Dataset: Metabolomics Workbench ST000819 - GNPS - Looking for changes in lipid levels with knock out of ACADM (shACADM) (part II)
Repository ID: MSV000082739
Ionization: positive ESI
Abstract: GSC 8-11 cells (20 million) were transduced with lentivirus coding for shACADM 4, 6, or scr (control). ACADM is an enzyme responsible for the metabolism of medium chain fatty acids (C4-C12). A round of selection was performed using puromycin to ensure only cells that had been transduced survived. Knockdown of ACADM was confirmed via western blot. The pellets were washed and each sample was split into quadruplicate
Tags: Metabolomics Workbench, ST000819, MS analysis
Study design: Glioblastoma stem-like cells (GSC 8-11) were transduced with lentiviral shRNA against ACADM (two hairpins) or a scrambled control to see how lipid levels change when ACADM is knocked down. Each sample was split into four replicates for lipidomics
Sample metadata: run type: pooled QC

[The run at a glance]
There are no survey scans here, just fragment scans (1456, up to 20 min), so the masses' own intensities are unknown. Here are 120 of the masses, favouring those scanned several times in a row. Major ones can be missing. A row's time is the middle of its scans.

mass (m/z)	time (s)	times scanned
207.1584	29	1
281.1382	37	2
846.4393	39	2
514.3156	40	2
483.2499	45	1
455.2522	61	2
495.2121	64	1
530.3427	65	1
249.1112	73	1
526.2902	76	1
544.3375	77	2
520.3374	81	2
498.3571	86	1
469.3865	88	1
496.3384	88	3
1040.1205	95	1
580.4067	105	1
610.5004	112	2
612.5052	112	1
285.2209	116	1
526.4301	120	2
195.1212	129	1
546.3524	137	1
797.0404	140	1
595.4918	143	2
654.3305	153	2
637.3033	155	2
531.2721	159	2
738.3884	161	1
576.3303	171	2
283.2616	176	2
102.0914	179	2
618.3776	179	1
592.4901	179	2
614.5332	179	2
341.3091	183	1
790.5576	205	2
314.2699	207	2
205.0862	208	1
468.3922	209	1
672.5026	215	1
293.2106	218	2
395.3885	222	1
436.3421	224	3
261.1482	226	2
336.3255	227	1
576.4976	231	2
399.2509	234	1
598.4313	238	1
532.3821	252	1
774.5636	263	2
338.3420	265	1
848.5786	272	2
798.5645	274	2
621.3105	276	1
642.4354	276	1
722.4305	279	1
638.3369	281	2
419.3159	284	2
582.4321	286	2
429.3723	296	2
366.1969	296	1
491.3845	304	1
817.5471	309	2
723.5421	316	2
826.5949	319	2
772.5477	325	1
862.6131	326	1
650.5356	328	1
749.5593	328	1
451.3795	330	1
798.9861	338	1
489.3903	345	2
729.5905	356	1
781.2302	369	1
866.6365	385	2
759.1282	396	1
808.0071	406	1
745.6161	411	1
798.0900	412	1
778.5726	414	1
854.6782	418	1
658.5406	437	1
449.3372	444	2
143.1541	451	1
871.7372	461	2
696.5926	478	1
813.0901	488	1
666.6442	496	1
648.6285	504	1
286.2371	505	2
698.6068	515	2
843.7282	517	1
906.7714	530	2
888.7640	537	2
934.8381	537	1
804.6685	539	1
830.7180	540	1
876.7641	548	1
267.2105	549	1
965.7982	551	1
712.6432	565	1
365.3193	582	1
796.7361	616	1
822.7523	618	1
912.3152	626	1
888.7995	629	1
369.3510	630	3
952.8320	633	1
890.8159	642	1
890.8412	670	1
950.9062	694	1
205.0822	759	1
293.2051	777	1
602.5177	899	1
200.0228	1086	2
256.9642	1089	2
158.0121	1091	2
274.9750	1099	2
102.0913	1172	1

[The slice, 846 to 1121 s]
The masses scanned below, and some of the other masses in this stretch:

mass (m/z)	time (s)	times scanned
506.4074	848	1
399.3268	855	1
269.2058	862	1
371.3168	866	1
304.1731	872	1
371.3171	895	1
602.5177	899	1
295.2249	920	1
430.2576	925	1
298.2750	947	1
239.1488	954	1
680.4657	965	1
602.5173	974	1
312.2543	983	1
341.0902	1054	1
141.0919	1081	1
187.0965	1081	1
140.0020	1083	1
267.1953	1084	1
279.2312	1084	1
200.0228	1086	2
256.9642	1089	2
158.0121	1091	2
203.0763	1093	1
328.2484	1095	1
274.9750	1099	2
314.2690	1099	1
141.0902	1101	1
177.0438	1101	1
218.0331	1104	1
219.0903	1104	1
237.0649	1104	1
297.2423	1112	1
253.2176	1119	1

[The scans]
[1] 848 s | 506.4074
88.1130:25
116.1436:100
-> Low-mass fragments fit 116.1436 C7H18N+, 88.1130 C5H14N+. Ranked ion formulas (unconfirmed): C33H52N3O+ 0.16.

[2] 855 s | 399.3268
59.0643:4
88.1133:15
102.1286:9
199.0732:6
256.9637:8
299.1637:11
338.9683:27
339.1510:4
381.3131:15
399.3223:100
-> Low-mass fragments fit 102.1286 C6H16N+.

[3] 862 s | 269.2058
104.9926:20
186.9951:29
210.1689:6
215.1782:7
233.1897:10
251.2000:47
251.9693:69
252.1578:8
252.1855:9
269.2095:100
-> Unknown.

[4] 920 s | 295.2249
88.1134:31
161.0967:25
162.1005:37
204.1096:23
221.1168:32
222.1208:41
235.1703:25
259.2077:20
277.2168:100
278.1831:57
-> Unassigned.

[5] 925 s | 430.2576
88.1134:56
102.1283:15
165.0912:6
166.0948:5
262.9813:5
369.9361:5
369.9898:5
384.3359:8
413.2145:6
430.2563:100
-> Low-mass fragments fit 102.1283 C6H16N+.

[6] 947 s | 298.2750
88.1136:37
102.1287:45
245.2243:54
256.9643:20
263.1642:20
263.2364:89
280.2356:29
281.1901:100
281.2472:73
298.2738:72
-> Low-mass fragments fit 102.1287 C6H16N+.

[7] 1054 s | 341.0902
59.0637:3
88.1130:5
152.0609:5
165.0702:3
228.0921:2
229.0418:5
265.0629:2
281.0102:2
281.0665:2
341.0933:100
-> Low-mass fragments fit 88.1130 C5H14N+. Ranked ion formulas (unconfirmed): C13H17N4O5S+ 0.12.

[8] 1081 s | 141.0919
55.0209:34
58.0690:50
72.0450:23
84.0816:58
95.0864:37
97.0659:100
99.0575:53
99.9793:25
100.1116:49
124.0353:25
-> Mass differences fit CH2O2 to 95.0864. Low-mass fragments fit 97.0659 C6H9O+, 95.0864 C7H11+, 84.0816 C5H10N+, 72.0450 C3H6NO+. Commonly read as 84.0816 (lysine or pipecolate immonium), though other structures fit.

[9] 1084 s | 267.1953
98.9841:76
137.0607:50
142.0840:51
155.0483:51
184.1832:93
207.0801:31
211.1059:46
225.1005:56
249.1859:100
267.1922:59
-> Ion formula probably C16H27O3+.

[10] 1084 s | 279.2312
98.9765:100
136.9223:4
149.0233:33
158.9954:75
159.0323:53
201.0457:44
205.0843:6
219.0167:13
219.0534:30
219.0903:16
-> Ion formula probably C18H31O2+. The call may need more than this one scan. Much of the strong signal is not assigned to this ion.

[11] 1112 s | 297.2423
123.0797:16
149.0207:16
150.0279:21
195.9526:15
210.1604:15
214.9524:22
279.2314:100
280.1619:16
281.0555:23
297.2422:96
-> The ion is C18H33O3+.

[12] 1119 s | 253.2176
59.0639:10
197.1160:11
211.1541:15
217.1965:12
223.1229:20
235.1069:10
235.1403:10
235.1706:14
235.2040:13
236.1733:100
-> Mass differences fit 2 H2O to 217.1965.

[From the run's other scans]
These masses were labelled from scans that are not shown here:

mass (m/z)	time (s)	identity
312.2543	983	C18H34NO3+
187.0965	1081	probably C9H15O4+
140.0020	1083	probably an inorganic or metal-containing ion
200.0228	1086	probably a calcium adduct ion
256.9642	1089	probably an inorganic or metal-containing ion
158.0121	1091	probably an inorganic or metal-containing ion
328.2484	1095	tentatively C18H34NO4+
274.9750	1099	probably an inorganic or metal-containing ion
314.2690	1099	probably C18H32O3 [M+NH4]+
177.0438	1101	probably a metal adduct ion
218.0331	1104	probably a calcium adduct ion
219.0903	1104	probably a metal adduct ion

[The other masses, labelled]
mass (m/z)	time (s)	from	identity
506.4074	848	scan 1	unknown
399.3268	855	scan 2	unknown
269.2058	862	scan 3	unknown
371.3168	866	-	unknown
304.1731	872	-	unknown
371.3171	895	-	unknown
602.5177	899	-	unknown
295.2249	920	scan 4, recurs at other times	unknown (perhaps background, or a peak's tail)
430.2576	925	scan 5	unknown
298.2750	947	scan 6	unknown
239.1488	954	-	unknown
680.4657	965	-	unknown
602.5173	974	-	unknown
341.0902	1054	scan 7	unknown
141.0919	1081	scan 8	unknown
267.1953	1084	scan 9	tentatively C16H27O3+
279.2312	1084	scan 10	tentatively C18H31O2+ (the spectrum may be mixed)
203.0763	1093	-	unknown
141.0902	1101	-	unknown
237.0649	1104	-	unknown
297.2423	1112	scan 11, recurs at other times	probably C18H33O3+ (perhaps background, or a peak's tail)
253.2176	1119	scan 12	unknown